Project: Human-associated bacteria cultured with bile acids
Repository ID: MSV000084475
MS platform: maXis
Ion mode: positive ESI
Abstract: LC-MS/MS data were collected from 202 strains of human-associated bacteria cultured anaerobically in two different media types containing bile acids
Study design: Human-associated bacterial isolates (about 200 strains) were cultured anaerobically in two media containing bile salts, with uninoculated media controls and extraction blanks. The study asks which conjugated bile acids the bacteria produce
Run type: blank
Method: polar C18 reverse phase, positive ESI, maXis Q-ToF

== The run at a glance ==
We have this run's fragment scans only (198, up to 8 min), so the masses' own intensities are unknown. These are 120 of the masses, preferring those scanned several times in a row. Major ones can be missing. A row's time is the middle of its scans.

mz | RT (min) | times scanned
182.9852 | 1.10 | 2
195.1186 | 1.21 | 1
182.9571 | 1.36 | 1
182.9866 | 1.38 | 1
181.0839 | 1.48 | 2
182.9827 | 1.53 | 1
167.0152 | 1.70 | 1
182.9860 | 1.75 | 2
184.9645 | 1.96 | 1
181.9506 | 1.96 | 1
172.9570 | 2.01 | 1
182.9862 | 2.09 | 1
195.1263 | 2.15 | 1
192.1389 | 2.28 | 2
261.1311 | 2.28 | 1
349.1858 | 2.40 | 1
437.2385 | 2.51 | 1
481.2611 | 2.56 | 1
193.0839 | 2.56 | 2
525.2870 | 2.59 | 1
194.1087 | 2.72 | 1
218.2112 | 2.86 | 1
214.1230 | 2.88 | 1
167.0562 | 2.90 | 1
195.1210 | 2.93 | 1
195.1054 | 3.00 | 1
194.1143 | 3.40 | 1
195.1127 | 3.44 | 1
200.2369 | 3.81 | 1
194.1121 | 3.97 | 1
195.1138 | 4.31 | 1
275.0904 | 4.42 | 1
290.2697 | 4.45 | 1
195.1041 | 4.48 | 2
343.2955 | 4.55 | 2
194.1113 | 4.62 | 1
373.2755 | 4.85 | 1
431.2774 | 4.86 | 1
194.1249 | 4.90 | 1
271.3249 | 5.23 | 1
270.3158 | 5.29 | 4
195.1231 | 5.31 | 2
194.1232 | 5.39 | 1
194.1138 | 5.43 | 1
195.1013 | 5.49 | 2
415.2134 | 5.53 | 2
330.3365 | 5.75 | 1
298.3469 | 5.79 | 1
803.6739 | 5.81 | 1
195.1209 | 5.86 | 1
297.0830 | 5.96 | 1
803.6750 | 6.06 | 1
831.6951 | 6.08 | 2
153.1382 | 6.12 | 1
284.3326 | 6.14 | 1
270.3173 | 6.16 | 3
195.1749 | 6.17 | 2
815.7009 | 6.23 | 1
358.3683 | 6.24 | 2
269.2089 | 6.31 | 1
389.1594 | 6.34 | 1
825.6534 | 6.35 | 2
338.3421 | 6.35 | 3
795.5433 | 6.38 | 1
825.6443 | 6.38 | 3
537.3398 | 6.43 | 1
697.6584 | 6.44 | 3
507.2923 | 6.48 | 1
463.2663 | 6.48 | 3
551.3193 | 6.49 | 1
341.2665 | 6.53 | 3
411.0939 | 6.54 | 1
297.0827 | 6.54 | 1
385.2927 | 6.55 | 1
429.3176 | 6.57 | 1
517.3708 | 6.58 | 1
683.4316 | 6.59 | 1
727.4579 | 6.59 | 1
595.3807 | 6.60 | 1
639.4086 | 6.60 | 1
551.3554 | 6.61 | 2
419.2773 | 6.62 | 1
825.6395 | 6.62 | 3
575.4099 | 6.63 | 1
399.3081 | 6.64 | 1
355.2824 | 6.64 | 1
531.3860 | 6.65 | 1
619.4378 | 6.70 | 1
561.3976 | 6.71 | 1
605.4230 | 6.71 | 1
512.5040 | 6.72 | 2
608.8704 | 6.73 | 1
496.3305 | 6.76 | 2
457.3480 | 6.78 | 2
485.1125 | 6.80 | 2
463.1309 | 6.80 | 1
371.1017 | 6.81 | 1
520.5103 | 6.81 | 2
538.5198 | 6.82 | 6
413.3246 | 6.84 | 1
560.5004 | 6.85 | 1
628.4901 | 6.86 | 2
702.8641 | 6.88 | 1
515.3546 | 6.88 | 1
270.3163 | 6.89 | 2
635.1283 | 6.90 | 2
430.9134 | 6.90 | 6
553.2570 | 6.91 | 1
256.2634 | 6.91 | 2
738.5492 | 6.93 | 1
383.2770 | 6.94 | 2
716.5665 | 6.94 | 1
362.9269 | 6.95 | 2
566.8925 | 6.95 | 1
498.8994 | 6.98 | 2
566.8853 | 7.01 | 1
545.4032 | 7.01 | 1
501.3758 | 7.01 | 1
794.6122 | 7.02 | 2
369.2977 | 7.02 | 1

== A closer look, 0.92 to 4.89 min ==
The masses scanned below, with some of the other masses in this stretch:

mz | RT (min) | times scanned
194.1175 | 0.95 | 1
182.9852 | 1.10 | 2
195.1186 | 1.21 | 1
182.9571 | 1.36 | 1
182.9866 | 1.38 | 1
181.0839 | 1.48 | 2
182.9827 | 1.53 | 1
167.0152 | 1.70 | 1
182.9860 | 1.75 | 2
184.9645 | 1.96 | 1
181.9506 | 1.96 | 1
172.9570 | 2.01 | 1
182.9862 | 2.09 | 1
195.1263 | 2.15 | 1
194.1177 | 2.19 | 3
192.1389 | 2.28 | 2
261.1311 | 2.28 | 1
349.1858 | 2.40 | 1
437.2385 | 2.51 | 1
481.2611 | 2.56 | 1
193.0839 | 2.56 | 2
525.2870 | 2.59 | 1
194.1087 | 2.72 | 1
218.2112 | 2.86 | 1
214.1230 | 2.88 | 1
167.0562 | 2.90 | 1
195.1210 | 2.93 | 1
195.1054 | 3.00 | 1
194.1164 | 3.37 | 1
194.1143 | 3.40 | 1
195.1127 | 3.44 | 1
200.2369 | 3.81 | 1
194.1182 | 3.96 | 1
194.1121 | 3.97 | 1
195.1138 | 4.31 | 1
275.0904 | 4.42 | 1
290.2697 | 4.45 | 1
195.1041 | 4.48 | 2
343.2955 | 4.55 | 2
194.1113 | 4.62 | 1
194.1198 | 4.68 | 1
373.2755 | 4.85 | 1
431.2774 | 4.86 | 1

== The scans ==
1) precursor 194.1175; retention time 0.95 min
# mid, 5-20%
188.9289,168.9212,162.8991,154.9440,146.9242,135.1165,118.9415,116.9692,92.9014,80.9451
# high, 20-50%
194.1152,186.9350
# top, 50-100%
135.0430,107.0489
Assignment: Ion formula probably C11H16NO2+.

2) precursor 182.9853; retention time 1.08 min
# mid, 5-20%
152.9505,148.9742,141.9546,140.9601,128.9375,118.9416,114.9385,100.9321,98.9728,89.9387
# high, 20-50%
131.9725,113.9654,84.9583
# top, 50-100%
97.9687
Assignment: Likely inorganic or metal-containing ion. Confidence 0.65.

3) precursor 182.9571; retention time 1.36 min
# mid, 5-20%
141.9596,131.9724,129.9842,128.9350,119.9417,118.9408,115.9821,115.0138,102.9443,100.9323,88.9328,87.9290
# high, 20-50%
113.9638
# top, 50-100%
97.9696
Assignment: Likely inorganic or metal-containing ion. Confidence 0.65.

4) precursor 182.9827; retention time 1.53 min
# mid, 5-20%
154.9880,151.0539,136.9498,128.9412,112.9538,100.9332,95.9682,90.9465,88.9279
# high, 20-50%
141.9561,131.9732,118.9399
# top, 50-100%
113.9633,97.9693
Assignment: Likely inorganic or metal-containing ion. Confidence 0.80.

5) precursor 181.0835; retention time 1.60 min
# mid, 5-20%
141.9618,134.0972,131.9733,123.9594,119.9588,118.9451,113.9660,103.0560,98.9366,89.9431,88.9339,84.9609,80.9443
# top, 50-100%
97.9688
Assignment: Likely inorganic or metal-containing ion. This scan alone may not settle the call. Confidence 0.72.

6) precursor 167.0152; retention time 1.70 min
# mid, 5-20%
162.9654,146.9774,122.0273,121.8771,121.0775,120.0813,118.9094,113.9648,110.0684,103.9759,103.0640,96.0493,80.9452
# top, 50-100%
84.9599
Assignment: Unknown.

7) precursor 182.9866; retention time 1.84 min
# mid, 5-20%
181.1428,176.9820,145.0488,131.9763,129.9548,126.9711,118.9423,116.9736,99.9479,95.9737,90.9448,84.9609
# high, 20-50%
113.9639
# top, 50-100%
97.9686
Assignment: Likely inorganic or metal-containing ion. Confidence 0.80.

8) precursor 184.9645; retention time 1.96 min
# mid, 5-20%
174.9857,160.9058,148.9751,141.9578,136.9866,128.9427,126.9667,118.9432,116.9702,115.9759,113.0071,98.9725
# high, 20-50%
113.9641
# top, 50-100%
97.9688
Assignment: Likely inorganic or metal-containing ion. Confidence 0.65.

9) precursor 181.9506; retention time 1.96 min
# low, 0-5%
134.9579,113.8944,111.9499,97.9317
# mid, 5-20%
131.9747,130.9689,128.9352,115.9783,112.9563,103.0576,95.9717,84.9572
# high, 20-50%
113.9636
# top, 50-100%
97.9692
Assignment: Likely inorganic or metal-containing ion. Confidence 0.80.

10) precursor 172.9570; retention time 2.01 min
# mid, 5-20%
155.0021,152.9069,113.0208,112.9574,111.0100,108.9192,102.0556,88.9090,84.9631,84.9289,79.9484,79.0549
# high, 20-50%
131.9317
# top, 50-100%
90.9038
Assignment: Likely inorganic or metal-containing ion. Confidence 0.65.

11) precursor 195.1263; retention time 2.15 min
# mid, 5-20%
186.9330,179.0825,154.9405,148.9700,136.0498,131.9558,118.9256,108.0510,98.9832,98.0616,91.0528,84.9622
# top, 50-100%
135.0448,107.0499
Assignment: Not annotated.

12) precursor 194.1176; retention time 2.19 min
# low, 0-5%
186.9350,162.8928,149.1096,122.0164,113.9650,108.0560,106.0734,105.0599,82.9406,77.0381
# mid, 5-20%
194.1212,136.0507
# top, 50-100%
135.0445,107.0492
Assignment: Composition C11H16NO2+; not identified further. This scan alone may not settle the call. Confidence 0.98.
Peak formulas, by exact mass:
107.0492 C7H7O+ loss of C4H9NO
135.0445 C8H7O2+ loss of C3H9N

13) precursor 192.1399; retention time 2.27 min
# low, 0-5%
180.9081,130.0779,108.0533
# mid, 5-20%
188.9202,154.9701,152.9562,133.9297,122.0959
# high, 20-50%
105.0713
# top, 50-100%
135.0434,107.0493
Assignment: Low-mass fragments fit 107.0493 C7H7O+.

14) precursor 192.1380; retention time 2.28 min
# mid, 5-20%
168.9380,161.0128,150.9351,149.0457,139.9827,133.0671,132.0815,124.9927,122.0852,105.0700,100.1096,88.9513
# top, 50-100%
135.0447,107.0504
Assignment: Composition C12H18NO+; not identified further. This scan alone may not settle the call. Much of the strong signal is not assigned to this ion.

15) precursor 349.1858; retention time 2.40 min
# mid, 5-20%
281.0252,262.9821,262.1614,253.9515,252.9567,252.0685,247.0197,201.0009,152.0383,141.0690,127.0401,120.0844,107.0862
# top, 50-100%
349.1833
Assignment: Ion formula probably C18H23F2N4O+. This scan alone may not settle the call.

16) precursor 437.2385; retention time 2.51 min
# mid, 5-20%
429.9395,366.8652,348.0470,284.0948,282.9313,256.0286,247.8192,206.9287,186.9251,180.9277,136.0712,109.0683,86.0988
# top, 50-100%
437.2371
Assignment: Ion formula probably C19H34N4NaO6+. This ion alone may not settle the call.

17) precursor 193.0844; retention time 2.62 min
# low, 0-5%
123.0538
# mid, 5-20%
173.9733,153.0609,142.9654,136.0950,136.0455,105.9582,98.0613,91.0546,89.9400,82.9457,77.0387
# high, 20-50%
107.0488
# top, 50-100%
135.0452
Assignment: Ion formula probably C9H14NaO3+. This scan alone may not settle the call.

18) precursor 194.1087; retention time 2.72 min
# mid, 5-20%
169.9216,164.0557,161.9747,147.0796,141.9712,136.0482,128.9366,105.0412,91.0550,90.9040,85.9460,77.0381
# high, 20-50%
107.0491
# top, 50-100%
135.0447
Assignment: No annotation.

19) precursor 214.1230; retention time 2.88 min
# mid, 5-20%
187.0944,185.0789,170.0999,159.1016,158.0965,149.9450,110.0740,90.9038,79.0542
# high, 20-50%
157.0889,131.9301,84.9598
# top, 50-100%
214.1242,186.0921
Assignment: Precursor loses C2H4 to 186.0921. Candidate ion formulas, none certain: C14H16NO+ 0.80. The first would be C14H15NO as [M+H]+. If C14H16NO+: fragment formulas: 186.0921 C12H12NO+, 158.0965 C11H12N+, 79.0542 C6H7+.

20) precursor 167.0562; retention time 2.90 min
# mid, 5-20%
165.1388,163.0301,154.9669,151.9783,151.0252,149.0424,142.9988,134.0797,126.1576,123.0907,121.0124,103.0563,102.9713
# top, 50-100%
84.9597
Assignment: Ion formula probably C5H11O6+. This scan alone may not settle the call. Much of the strong signal is not assigned to this ion.

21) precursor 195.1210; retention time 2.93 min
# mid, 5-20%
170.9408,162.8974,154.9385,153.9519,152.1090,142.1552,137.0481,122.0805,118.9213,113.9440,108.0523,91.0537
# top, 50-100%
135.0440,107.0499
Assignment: Composition C11H16NO2+; not identified further. What was isolated is the M+1 isotope of that ion. Confidence 0.97.

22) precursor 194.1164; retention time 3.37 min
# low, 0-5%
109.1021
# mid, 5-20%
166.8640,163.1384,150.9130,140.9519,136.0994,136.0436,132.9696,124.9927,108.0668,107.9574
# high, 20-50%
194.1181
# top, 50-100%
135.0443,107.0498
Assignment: Composition C11H16NO2+; not identified further. This scan alone may not settle the call. Confidence 0.95.
Peak formulas, by exact mass:
107.0498 C7H7O+ loss of C4H9NO
109.1021 C8H13+ loss of C3H3NO2
135.0443 C8H7O2+ loss of C3H9N
194.1181 C11H16NO2+ (precursor)

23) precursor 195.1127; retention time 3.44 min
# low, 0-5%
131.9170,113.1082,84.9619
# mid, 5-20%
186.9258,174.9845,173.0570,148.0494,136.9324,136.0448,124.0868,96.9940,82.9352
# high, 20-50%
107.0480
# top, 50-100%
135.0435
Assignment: Composition C10H15N2O2+; not identified further. This scan alone may not settle the call. Confidence 0.97.
Chance of each structure for C10H14N2O2 [M+H]+:
5% 2-aminoethyl 4-(aminomethyl)benzoate, NCCOC(=O)c1ccc(CN)cc1
3% N-(2-aminoethyl)-2-(4-hydroxyphenyl)acetamide, NCCNC(=O)Cc1ccc(O)cc1
3% 4-[(2-aminoethylamino)methyl]benzoic acid, NCCNCc1ccc(C(=O)O)cc1
89% other
Peak formulas, by exact mass:
113.1082 C6H13N2+ loss of C4H2O2
135.0435 C8H7O2+ loss of C2H8N2

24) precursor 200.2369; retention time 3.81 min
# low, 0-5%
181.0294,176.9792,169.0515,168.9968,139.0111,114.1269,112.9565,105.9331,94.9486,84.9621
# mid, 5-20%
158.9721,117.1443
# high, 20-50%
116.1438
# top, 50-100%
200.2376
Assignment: Ion formula probably C13H30N+. Confidence 0.77.
Peak formulas, by exact mass:
114.1269 C7H16N+ loss of C6H14
116.1438 C7H18N+ loss of C6H12
200.2376 C13H30N+ (precursor)

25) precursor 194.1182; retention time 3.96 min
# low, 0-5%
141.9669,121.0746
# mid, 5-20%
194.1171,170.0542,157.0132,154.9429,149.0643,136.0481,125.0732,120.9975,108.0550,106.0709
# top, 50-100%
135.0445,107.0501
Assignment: Composition C11H16NO2+; not identified further. This scan alone may not settle the call. Confidence 0.97.
Peak formulas, by exact mass:
107.0501 C7H7O+ loss of C4H9NO
135.0445 C8H7O2+ loss of C3H9N
194.1171 C11H16NO2+ (precursor)

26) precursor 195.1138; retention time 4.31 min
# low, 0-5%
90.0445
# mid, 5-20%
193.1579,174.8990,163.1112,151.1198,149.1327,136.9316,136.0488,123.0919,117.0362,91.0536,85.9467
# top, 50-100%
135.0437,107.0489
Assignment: Composition C10H15N2O2+; not identified further. This scan alone may not settle the call. Confidence 0.97.
Chance of each structure for C10H14N2O2 [M+H]+:
5% 2-aminoethyl 4-(aminomethyl)benzoate, NCCOC(=O)c1ccc(CN)cc1
3% N-(2-aminoethyl)-2-(4-hydroxyphenyl)acetamide, NCCNC(=O)Cc1ccc(O)cc1
3% 4-[(2-aminoethylamino)methyl]benzoic acid, NCCNCc1ccc(C(=O)O)cc1
89% other
Peak formulas, by exact mass:
91.0536 C7H7+
107.0489 C7H7O+ loss of C3H8N2O
123.0919 C7H11N2+ loss of C3H4O2
135.0437 C8H7O2+ loss of C2H8N2

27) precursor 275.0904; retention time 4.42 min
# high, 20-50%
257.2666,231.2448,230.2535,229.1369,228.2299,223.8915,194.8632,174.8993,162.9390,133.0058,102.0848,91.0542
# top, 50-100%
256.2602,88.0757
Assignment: Low-mass fragments fit 91.0542 C7H7+, 88.0757 C4H10NO+. Possible markers: 91.0542 (benzyl or tropylium).

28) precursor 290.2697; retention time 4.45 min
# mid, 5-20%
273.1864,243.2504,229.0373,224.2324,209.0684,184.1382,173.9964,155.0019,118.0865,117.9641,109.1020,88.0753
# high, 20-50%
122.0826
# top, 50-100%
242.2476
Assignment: Composition C16H36NO3+; not identified further. This scan alone may not settle the call. Confidence 0.92.
Chance of each structure for C16H32O3 [M+NH4]+:
19% 16-hydroxypalmitic acid, O=C(O)CCCCCCCCCCCCCCCO
81% other
Peak formulas, by exact mass:
88.0753 C4H10NO+
109.1020 C8H13+
118.0865 C5H12NO2+
242.2476 C15H32NO+ loss of CH4O2

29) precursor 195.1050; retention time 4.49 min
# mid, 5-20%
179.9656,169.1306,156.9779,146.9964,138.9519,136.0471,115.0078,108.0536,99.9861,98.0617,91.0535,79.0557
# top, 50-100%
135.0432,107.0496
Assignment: No annotation.

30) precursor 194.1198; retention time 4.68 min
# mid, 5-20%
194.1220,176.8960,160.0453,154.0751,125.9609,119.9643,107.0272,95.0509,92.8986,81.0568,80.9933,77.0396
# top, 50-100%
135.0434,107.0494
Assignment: Low-mass fragments fit 107.0494 C7H7O+.

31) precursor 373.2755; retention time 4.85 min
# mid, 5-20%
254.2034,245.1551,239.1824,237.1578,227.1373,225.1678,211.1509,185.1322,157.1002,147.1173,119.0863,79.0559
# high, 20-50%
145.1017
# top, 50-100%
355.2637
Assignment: Ion formula probably C24H37O3+. Confidence 0.84.
Peak formulas, by exact mass:
119.0863 C9H11+
145.1017 C11H13+
147.1173 C11H15+
157.1002 C12H13+
185.1322 C14H17+
254.2034 C19H26+•
355.2637 C24H35O2+ loss of H2O

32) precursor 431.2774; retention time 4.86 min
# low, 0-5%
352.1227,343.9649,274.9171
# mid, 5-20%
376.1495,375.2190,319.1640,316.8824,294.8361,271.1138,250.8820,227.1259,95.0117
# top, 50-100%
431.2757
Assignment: Ion formula probably C24H40NaO5+. This scan alone may not settle the call.

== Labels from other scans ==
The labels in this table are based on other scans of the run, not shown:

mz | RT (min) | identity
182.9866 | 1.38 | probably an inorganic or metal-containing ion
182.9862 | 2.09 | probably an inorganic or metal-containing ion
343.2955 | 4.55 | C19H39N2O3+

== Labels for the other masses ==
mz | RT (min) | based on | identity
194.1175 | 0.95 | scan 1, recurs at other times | tentatively C11H16NO2+ (perhaps background, or a peak's tail)
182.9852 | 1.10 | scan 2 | probably an inorganic or metal-containing ion
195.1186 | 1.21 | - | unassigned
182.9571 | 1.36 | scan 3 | probably an inorganic or metal-containing ion
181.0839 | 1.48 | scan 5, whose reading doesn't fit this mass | unassigned
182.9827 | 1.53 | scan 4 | probably an inorganic or metal-containing ion
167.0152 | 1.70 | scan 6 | unassigned
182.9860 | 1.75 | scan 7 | probably an inorganic or metal-containing ion
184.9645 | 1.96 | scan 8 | probably an inorganic or metal-containing ion
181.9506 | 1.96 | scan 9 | probably an inorganic or metal-containing ion
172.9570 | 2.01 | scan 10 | probably an inorganic or metal-containing ion
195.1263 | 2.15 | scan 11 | unassigned
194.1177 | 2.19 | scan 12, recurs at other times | probably C11H16NO2+ (perhaps background, or a peak's tail)
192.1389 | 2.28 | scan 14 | probably C12H18NO+ (the spectrum may be mixed)
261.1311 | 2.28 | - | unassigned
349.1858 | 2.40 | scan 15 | tentatively C18H23F2N4O+
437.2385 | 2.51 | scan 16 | tentatively C19H34N4NaO6+
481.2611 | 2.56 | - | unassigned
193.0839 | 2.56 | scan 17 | tentatively C9H14NaO3+
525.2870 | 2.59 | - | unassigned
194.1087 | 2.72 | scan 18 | unassigned
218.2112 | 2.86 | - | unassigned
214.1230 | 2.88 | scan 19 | unassigned
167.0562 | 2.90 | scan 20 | tentatively C5H11O6+ (the spectrum may be mixed)
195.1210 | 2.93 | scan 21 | perhaps an isotope peak of C11H16NO2+
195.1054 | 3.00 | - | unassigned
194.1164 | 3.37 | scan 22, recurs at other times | probably C11H16NO2+ (perhaps background, or a peak's tail)
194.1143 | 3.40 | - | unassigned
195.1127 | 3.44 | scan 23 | probably C10H15N2O2+
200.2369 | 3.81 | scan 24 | tentatively C13H30N+
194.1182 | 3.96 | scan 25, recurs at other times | probably C11H16NO2+ (perhaps background, or a peak's tail)
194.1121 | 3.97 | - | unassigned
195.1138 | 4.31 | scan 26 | probably C10H15N2O2+
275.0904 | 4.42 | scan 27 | unassigned
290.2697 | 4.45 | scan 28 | probably C16H36NO3+
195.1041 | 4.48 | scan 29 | unassigned
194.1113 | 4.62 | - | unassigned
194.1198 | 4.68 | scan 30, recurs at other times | unassigned (perhaps background, or a peak's tail)
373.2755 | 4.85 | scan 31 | tentatively C24H37O3+
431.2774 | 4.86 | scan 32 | tentatively C24H40NaO5+